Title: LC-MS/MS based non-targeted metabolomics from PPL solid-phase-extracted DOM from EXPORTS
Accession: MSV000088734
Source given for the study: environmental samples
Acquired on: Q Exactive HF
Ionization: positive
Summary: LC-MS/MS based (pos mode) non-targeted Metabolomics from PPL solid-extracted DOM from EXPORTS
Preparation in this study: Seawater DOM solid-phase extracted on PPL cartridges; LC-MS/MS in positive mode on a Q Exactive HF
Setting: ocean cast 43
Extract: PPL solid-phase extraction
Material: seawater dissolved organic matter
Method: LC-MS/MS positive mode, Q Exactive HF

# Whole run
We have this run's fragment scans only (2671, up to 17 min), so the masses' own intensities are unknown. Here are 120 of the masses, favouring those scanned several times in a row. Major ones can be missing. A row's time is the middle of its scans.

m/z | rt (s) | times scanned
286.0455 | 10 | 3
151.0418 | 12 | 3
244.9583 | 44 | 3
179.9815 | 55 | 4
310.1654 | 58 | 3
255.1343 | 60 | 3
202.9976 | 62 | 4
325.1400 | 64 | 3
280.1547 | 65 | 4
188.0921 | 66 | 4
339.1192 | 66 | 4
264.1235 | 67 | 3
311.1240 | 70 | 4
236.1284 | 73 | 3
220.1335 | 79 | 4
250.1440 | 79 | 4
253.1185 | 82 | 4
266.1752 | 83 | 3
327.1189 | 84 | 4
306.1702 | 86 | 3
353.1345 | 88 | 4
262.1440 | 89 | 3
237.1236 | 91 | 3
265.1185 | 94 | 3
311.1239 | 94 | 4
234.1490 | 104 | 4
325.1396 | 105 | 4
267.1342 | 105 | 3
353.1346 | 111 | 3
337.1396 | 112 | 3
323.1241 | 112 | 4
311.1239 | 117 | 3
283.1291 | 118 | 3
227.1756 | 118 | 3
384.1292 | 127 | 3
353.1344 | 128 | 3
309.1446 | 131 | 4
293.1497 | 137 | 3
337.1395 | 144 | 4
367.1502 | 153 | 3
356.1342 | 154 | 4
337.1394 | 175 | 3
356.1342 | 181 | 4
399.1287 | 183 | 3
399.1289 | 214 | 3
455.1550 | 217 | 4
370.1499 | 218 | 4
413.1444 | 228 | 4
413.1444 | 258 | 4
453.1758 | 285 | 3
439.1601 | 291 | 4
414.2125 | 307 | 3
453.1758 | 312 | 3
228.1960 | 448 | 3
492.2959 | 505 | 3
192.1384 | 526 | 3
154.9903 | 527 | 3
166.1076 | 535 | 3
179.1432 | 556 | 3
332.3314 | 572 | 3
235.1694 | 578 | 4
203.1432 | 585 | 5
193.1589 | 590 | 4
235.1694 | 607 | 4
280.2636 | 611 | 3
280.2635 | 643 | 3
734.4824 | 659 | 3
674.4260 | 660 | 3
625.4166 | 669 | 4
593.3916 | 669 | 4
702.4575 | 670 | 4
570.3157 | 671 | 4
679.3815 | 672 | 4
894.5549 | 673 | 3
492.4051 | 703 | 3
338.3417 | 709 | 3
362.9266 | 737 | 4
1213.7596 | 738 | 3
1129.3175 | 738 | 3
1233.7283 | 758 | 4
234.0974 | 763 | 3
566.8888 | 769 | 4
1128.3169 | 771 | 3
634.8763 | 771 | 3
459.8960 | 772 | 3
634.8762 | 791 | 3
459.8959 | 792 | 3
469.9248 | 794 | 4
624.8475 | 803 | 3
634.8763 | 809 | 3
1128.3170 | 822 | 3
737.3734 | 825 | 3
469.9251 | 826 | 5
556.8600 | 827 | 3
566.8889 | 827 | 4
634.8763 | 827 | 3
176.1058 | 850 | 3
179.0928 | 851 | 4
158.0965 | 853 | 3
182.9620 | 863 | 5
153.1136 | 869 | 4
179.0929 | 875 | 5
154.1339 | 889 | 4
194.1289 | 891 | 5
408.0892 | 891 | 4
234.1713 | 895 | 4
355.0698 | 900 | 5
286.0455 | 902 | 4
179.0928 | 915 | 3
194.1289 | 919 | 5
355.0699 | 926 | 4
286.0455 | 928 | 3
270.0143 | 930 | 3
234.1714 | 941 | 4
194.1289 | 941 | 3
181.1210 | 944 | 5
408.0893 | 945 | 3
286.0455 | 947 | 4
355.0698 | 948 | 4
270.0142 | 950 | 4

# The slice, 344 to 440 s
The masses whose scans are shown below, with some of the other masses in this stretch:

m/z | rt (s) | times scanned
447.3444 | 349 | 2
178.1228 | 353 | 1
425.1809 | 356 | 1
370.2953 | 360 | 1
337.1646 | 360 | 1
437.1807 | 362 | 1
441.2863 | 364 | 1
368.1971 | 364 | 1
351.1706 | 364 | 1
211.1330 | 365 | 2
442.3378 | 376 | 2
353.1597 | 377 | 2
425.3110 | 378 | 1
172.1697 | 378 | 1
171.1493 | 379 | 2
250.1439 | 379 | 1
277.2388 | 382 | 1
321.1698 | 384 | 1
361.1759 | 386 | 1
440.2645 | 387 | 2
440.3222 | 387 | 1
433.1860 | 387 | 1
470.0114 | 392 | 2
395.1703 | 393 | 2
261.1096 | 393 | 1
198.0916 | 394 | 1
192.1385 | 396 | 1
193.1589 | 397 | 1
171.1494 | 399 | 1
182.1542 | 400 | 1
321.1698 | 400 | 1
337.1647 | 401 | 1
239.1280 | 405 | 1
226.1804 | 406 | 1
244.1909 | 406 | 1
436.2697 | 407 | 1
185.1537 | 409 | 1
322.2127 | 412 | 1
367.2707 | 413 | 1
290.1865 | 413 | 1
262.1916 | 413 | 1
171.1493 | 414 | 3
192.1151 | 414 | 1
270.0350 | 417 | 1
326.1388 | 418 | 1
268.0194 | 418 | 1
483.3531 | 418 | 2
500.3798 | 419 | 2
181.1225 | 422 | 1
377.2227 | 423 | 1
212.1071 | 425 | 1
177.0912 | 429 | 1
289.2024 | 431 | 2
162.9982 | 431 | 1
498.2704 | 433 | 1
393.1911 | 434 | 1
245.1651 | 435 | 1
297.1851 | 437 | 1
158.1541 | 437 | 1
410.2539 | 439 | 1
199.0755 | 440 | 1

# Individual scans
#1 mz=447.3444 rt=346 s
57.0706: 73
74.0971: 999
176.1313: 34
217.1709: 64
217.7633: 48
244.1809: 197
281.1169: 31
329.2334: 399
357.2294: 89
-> Low-mass fragments fit 74.0971 C4H12N+, 57.0706 C4H9+. No formula scored well. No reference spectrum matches.

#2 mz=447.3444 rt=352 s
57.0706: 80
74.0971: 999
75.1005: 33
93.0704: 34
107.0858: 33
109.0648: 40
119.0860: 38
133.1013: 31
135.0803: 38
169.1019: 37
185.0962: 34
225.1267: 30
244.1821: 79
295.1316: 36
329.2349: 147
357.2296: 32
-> Low-mass fragments fit 74.0971 C4H12N+. No formula scored well. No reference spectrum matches.

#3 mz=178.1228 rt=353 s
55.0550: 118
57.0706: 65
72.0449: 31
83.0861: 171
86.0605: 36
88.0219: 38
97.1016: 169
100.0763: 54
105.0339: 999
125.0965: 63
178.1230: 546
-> Ion formula C11H16NO+; adduct and structure open. Confidence 1.00.
Fragment ions:
- 55.0550: C4H7+
- 57.0706: C4H9+
- 83.0861: C6H11+ (loss of C5H5NO)
- 97.1016: C7H13+ (loss of C4H3NO)
- 100.0763: C5H10NO+ (loss of C6H6)
- 105.0339: C7H5O+ (loss of C4H11N)
- 125.0965: C8H13O+ (loss of C3H3N)
- 178.1230: C11H16NO+ precursor

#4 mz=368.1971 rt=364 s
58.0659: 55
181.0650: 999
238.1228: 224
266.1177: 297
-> Ion formula probably C21H26N3O3+. Confidence 0.80.
Fragment ions:
- 58.0659: C3H8N+
- 181.0650: C13H9O+
- 238.1228: C16H16NO+
- 266.1177: C17H16NO2+

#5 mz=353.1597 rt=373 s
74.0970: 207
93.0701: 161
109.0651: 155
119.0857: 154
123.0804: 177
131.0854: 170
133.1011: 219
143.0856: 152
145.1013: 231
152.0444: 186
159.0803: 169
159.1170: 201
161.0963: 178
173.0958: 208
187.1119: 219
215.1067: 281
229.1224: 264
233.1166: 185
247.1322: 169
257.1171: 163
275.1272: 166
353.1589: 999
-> Likely formula C18H24O7 ([M+H]+, ion C18H25O7+). Confidence 0.90.
Fragment ions:
- 93.0701: C7H9+
- 109.0651: C7H9O+
- 119.0857: C9H11+
- 123.0804: C8H11O+
- 131.0854: C10H11+
- 133.1011: C10H13+
- 143.0856: C11H11+
- 145.1013: C11H13+
- 159.0803: C11H11O+
- 159.1170: C12H15+
- 161.0963: C11H13O+
- 173.0958: C12H13O+
- 187.1119: C13H15O+
- 215.1067: C14H15O2+
- 229.1224: C15H17O2+
- 353.1589: C18H25O7+ precursor

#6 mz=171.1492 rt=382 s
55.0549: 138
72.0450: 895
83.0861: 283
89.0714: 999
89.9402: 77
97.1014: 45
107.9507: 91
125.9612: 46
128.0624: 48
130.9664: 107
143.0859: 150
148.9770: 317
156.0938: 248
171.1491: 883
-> [M+H]+ of C9H18N2O; best candidate, uncertain: 3-Cyclohexyl-1,1-dimethylurea, CN(C)C(=O)NC1CCCCC1. Confidence 0.55.
Fragment ions:
- 55.0549: C4H7+
- 72.0450: C3H6NO+ (loss of C6H13N)
- 83.0861: C6H11+ (loss of C3H8N2O)
- 89.0714: C3H9N2O+ (loss of C6H10)
- 97.1014: C7H13+ (loss of C2H6N2O)
- 171.1491: C9H19N2O+ precursor
Candidates for C9H18N2O [M+H]+, with the chance of each:
- 3-Cyclohexyl-1,1-dimethylurea, CN(C)C(=O)NC1CCCCC1 55%
- none of these 45%

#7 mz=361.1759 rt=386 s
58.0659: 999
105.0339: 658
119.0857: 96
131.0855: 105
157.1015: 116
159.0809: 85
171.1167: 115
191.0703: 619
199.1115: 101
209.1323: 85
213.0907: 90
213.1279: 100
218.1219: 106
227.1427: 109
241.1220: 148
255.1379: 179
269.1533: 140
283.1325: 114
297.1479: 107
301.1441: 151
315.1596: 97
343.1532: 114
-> Ion formula probably C19H25N2O5+. The call may need more than this one scan. Confidence 0.69.
Fragment ions:
- 58.0659: C3H8N+
- 105.0339: C7H5O+
- 119.0857: C9H11+
- 131.0855: C10H11+
- 157.1015: C12H13+
- 159.0809: C11H11O+
- 171.1167: C13H15+
- 191.0703: C11H11O3+
- 199.1115: C14H15O+
- 209.1323: C16H17+
- 213.1279: C15H17O+
- 255.1379: C17H19O2+
- 301.1441: C18H21O4+ (loss of CH4N2O)

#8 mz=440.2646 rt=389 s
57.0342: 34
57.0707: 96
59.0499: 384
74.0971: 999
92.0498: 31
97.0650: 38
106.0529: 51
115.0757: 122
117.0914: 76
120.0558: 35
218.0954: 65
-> Low-mass fragments fit 117.0914 C6H13O2+, 115.0757 C6H11O2+, 74.0971 C4H12N+. No formula scored well. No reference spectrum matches.

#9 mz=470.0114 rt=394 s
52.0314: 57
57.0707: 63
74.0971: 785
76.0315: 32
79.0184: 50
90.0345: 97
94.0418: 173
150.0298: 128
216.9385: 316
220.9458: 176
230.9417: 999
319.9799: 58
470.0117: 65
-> Low-mass fragments fit 90.0345 C6H4N+, 74.0971 C4H12N+. No formula scored well. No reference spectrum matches.

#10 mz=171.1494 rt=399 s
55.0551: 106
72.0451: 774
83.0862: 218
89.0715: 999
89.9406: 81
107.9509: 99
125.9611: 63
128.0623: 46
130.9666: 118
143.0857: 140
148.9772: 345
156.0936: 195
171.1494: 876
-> [M+H]+ of C9H18N2O; best candidate, uncertain: 3-Cyclohexyl-1,1-dimethylurea, CN(C)C(=O)NC1CCCCC1. Confidence 0.55.
Fragment ions:
- 55.0551: C4H7+
- 72.0451: C3H6NO+ (loss of C6H13N)
- 83.0862: C6H11+ (loss of C3H8N2O)
- 89.0715: C3H9N2O+ (loss of C6H10)
- 171.1494: C9H19N2O+ precursor
Candidates for C9H18N2O [M+H]+, with the chance of each:
- 3-Cyclohexyl-1,1-dimethylurea, CN(C)C(=O)NC1CCCCC1 55%
- none of these 45%

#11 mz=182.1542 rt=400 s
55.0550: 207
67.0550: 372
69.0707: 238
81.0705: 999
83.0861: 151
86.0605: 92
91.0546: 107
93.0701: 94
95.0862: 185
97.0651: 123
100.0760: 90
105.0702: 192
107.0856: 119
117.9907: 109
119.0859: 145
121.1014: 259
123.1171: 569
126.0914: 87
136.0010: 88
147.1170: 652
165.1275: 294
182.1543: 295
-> Ion formula C11H20NO+; adduct and structure open. Confidence 0.97.
Fragment ions:
- 55.0550: C4H7+
- 67.0550: C5H7+
- 69.0707: C5H9+
- 81.0705: C6H9+
- 83.0861: C6H11+ (loss of C5H9NO)
- 86.0605: C4H8NO+ (loss of C7H12)
- 91.0546: C7H7+
- 93.0701: C7H9+ (loss of C4H11NO)
- 95.0862: C7H11+ (loss of C4H9NO)
- 97.0651: C6H9O+ (loss of C5H11N)
- 100.0760: C5H10NO+ (loss of C6H10)
- 105.0702: C8H9+
- 107.0856: C8H11+ (loss of C3H9NO)
- 119.0859: C9H11+
- 121.1014: C9H13+ (loss of C2H7NO)
- 123.1171: C9H15+ (loss of C2H5NO)
- 126.0914: C7H12NO+ (loss of C4H8)
- 147.1170: C11H15+ (loss of H2O + NH3)
- 165.1275: C11H17O+ (loss of NH3)
- 182.1543: C11H20NO+ precursor

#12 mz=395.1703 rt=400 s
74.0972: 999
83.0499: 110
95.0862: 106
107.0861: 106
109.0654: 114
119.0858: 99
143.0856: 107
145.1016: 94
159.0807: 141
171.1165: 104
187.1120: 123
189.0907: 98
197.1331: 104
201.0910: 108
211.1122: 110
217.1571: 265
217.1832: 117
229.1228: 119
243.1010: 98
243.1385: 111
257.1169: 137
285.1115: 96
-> Ion formula probably C20H27O8+.

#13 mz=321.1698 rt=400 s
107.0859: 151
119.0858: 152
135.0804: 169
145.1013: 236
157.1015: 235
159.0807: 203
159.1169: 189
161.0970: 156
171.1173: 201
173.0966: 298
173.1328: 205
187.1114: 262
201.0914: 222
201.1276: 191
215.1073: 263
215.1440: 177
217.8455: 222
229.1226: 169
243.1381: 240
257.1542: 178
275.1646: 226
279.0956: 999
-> Likely formula C18H24O5 ([M+H]+, ion C18H25O5+). Confidence 0.89.
Fragment ions:
- 107.0859: C8H11+
- 119.0858: C9H11+
- 135.0804: C9H11O+
- 145.1013: C11H13+
- 157.1015: C12H13+
- 159.0807: C11H11O+
- 159.1169: C12H15+
- 161.0970: C11H13O+
- 171.1173: C13H15+
- 173.0966: C12H13O+
- 173.1328: C13H17+
- 201.0914: C13H13O2+
- 201.1276: C14H17O+
- 215.1073: C14H15O2+
- 215.1440: C15H19O+
- 229.1226: C15H17O2+ (loss of C3H8O3)
- 243.1381: C16H19O2+ (loss of C2H6O3)
- 257.1542: C17H21O2+ (loss of CH2O2 + H2O)
- 275.1646: C17H23O3+ (loss of CH2O2)

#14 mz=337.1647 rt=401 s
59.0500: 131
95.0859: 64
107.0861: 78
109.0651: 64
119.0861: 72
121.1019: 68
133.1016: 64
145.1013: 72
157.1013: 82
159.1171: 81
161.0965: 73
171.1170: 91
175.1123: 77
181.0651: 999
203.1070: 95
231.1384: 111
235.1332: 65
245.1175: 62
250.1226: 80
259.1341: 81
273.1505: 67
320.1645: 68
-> Likely formula C18H24O6 ([M+H]+, ion C18H25O6+). Confidence 0.84.
Fragment ions:
- 59.0500: C3H7O+
- 95.0859: C7H11+
- 107.0861: C8H11+
- 109.0651: C7H9O+
- 119.0861: C9H11+
- 121.1019: C9H13+
- 133.1016: C10H13+
- 145.1013: C11H13+
- 157.1013: C12H13+
- 159.1171: C12H15+
- 161.0965: C11H13O+
- 171.1170: C13H15+
- 175.1123: C12H15O+
- 181.0651: C13H9O+
- 203.1070: C13H15O2+
- 231.1384: C15H19O2+
- 235.1332: C14H19O3+
- 245.1175: C15H17O3+ (loss of C3H8O3)
- 259.1341: C16H19O3+ (loss of C2H6O3)

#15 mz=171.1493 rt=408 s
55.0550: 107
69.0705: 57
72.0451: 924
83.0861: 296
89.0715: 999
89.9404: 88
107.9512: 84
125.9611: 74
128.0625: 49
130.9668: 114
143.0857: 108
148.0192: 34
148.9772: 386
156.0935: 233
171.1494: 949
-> [M+H]+ of C9H18N2O; best candidate, uncertain: 3-Cyclohexyl-1,1-dimethylurea, CN(C)C(=O)NC1CCCCC1. Confidence 0.55.
Fragment ions:
- 55.0550: C4H7+
- 69.0705: C5H9+
- 72.0451: C3H6NO+ (loss of C6H13N)
- 83.0861: C6H11+ (loss of C3H8N2O)
- 89.0715: C3H9N2O+ (loss of C6H10)
- 171.1494: C9H19N2O+ precursor
Candidates for C9H18N2O [M+H]+, with the chance of each:
- 3-Cyclohexyl-1,1-dimethylurea, CN(C)C(=O)NC1CCCCC1 55%
- none of these 45%

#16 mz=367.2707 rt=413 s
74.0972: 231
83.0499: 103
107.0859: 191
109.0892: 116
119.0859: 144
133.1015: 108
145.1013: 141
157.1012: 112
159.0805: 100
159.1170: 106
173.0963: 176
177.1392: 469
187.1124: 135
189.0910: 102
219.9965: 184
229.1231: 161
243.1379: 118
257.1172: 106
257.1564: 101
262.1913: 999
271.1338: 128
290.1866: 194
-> Low-mass fragments fit 173.0963 C12H13O+, 159.1170 C12H15+, 159.0805 C11H11O+, 145.1013 C11H13+, 133.1015 C10H13+, 119.0859 C9H11+, 107.0859 C8H11+. No formula scored well. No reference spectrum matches.

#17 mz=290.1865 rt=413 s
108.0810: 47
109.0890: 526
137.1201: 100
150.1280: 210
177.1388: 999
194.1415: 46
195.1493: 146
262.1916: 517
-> Ion formula probably C16H24N3O2+. Confidence 0.81.
Fragment ions:
- 108.0810: C7H10N+
- 150.1280: C10H16N+
- 177.1388: C11H17N2+
- 195.1493: C11H19N2O+ (loss of C5H5NO)
- 262.1916: C15H24N3O+ (loss of CO)

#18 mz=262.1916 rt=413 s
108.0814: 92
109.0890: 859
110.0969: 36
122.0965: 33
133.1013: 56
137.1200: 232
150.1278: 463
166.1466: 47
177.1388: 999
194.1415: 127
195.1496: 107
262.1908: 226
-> Tentative formulas, best first: C15H24N3O+, score 0.68. If right, neutral C15H23N3O, [M+H]+. Under C15H24N3O+: fragments: 195.1496 C11H19N2O+, 177.1388 C11H17N2+, 150.1278 C10H16N+, 133.1013 C10H13+, 108.0814 C7H10N+. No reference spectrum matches.

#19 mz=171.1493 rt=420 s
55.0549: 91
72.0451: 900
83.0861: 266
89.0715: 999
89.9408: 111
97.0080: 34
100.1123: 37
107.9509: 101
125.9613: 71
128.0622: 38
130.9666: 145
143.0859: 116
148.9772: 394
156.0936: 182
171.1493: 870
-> [M+H]+ of C9H18N2O; best candidate, uncertain: 3-Cyclohexyl-1,1-dimethylurea, CN(C)C(=O)NC1CCCCC1. Confidence 0.55.
Fragment ions:
- 55.0549: C4H7+
- 72.0451: C3H6NO+ (loss of C6H13N)
- 83.0861: C6H11+ (loss of C3H8N2O)
- 89.0715: C3H9N2O+ (loss of C6H10)
- 171.1493: C9H19N2O+ precursor
Candidates for C9H18N2O [M+H]+, with the chance of each:
- 3-Cyclohexyl-1,1-dimethylurea, CN(C)C(=O)NC1CCCCC1 55%
- none of these 45%

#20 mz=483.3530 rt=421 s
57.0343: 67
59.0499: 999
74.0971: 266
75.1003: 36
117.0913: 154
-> [M+H]+ of C24H50O9; probably PPG (8), CC(O)COC(C)COC(C)COC(C)COC(C)COC(C)COC(C)COC(C)CO or a near isomer. Confidence 0.78. Class: Organooxygen compounds.
Fragment ions:
- 57.0343: C3H5O+
- 59.0499: C3H7O+
- 117.0913: C6H13O2+
Candidates for C24H50O9 [M+H]+, with the chance of each:
- PPG (8), CC(O)COC(C)COC(C)COC(C)COC(C)COC(C)COC(C)COC(C)CO 43%
- CC(O)COC(C)COC(C)COC(C)COCC(C)OCC(C)OCC(C)OCC(C)O 6%
- none of these 51%

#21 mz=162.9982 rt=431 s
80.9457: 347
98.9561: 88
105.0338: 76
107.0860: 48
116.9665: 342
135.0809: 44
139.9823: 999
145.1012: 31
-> Likely inorganic or metal-containing ion. A better scan would help confirm this. Confidence 0.78.

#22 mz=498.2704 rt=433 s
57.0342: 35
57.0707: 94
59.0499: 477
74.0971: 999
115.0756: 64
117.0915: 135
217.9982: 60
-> Low-mass fragments fit 117.0915 C6H13O2+, 115.0756 C6H11O2+, 74.0971 C4H12N+. No formula scored well. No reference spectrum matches.

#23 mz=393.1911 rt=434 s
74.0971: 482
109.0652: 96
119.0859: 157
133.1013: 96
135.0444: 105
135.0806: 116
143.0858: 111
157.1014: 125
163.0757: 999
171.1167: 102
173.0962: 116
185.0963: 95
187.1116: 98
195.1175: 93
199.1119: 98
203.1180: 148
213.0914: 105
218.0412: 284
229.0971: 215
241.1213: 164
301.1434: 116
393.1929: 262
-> Ion formula probably C21H29O7+. Confidence 0.80.
Fragment ions:
- 109.0652: C7H9O+
- 119.0859: C9H11+
- 133.1013: C10H13+
- 135.0444: C8H7O2+
- 135.0806: C9H11O+
- 143.0858: C11H11+
- 157.1014: C12H13+
- 163.0757: C10H11O2+
- 171.1167: C13H15+
- 173.0962: C12H13O+
- 185.0963: C13H13O+
- 187.1116: C13H15O+
- 195.1175: C15H15+
- 199.1119: C14H15O+
- 213.0914: C14H13O2+
- 393.1929: C21H29O7+ precursor

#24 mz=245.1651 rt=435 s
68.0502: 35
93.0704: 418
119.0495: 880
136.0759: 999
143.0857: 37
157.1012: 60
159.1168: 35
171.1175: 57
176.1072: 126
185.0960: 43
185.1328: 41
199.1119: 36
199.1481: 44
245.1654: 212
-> Ion formula C15H21N2O+; adduct and structure open. Confidence 0.91.
Fragment ions:
- 93.0704: C7H9+
- 119.0495: C8H7O+
- 136.0759: C8H10NO+
- 157.1012: C12H13+ (loss of C3H8N2O)
- 171.1175: C13H15+ (loss of C2H6N2O)
- 176.1072: C11H14NO+ (loss of C4H7N)
- 185.0960: C13H13O+ (loss of C2H8N2)
- 185.1328: C14H17+ (loss of CH4N2O)
- 245.1654: C15H21N2O+ precursor

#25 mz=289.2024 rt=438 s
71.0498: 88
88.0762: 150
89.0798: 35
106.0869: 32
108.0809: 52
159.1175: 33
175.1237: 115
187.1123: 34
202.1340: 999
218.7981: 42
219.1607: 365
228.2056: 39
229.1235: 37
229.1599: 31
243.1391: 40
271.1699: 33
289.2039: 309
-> Tentative formulas, best first: C16H25N4O+, score 0.52. If right, neutral C16H24N4O, [M+H]+. Under C16H25N4O+: fragment formulas: 219.1607 C12H19N4+, 202.1340 C12H16N3+, 175.1237 C11H15N2+, 108.0809 C7H10N+, 88.0762 C4H10NO+, 71.0498 C4H7O+. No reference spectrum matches.

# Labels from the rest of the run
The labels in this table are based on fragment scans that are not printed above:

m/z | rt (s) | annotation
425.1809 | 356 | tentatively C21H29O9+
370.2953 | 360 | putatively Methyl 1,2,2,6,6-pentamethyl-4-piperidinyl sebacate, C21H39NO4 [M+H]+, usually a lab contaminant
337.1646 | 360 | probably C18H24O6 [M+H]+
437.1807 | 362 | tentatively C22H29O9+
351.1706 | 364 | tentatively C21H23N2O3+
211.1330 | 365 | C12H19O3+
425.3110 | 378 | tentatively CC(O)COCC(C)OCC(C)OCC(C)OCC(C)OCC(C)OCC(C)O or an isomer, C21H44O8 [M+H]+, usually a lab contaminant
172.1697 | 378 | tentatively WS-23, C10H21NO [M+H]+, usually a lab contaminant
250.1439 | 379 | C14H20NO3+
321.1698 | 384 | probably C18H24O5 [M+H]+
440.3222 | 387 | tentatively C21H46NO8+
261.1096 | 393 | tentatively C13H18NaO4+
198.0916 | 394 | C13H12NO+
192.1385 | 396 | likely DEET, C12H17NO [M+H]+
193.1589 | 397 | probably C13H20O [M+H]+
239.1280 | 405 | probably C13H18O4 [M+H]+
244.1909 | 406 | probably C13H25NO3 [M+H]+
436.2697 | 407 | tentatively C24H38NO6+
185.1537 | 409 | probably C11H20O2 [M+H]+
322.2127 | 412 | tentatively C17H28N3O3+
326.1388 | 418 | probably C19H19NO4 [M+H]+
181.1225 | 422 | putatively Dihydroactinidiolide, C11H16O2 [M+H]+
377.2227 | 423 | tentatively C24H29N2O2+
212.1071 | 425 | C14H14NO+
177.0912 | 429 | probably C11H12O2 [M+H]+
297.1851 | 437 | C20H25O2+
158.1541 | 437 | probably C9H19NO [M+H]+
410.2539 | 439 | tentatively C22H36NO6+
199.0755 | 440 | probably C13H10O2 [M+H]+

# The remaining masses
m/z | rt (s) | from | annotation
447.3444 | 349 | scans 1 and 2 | unknown
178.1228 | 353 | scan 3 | C11H16NO+
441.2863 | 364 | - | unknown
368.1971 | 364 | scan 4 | tentatively C21H26N3O3+
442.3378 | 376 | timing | probably [M+NH4]+ of the molecule that gives 425.3110 (tentatively CC(O)COCC(C)OCC(C)OCC(C)OCC(C)OCC(C)OCC(C)O or an isomer), usually a lab contaminant
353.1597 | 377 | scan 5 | probably C18H24O7 [M+H]+
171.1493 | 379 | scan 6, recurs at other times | tentatively 3-Cyclohexyl-1,1-dimethylurea, C9H18N2O [M+H]+ (perhaps background, or a peak's tail)
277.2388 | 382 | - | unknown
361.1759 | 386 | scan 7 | tentatively C19H25N2O5+
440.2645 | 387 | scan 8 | unknown
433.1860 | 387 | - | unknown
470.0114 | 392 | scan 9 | unknown
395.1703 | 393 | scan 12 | tentatively C20H27O8+
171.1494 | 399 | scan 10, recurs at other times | tentatively 3-Cyclohexyl-1,1-dimethylurea, C9H18N2O [M+H]+ (perhaps background, or a peak's tail)
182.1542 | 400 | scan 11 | C11H20NO+
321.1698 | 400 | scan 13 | probably C18H24O5 [M+H]+
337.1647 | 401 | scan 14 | probably C18H24O6 [M+H]+
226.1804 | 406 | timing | probably [M+H-H2O]+ of the molecule that gives 244.1909 (C13H25NO3)
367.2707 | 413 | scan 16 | unknown
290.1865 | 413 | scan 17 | tentatively C16H24N3O2+
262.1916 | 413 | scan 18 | unknown
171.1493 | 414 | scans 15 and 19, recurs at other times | tentatively 3-Cyclohexyl-1,1-dimethylurea, C9H18N2O [M+H]+ (perhaps background, or a peak's tail)
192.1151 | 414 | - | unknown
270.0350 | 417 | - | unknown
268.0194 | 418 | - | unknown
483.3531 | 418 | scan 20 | likely PPG (8) or an isomer, C24H50O9 [M+H]+, usually a lab contaminant
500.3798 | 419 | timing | probably [M+NH4]+ of the molecule that gives 483.3531 (likely PPG (8) or an isomer), usually a lab contaminant
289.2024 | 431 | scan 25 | unknown
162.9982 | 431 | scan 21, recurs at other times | probably an inorganic or metal-containing ion (perhaps background, or a peak's tail)
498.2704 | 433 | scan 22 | unknown
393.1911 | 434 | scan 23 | tentatively C21H29O7+
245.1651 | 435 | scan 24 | C15H21N2O+

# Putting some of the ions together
- At 378 s, 2 masses probably come from one molecule, tentatively CC(O)COCC(C)OCC(C)OCC(C)OCC(C)OCC(C)OCC(C)O or an isomer (C21H44O8), usually a lab contaminant: 425.3110 [M+H]+ and 442.3378 [M+NH4]+.
- At 406 s, 2 masses probably come from one molecule, C13H25NO3: 244.1909 [M+H]+ and 226.1804 [M+H-H2O]+.
- At 418 s, 2 masses probably come from one molecule, likely PPG (8) or an isomer (C24H50O9), usually a lab contaminant: 483.3531 [M+H]+ and 500.3798 [M+NH4]+.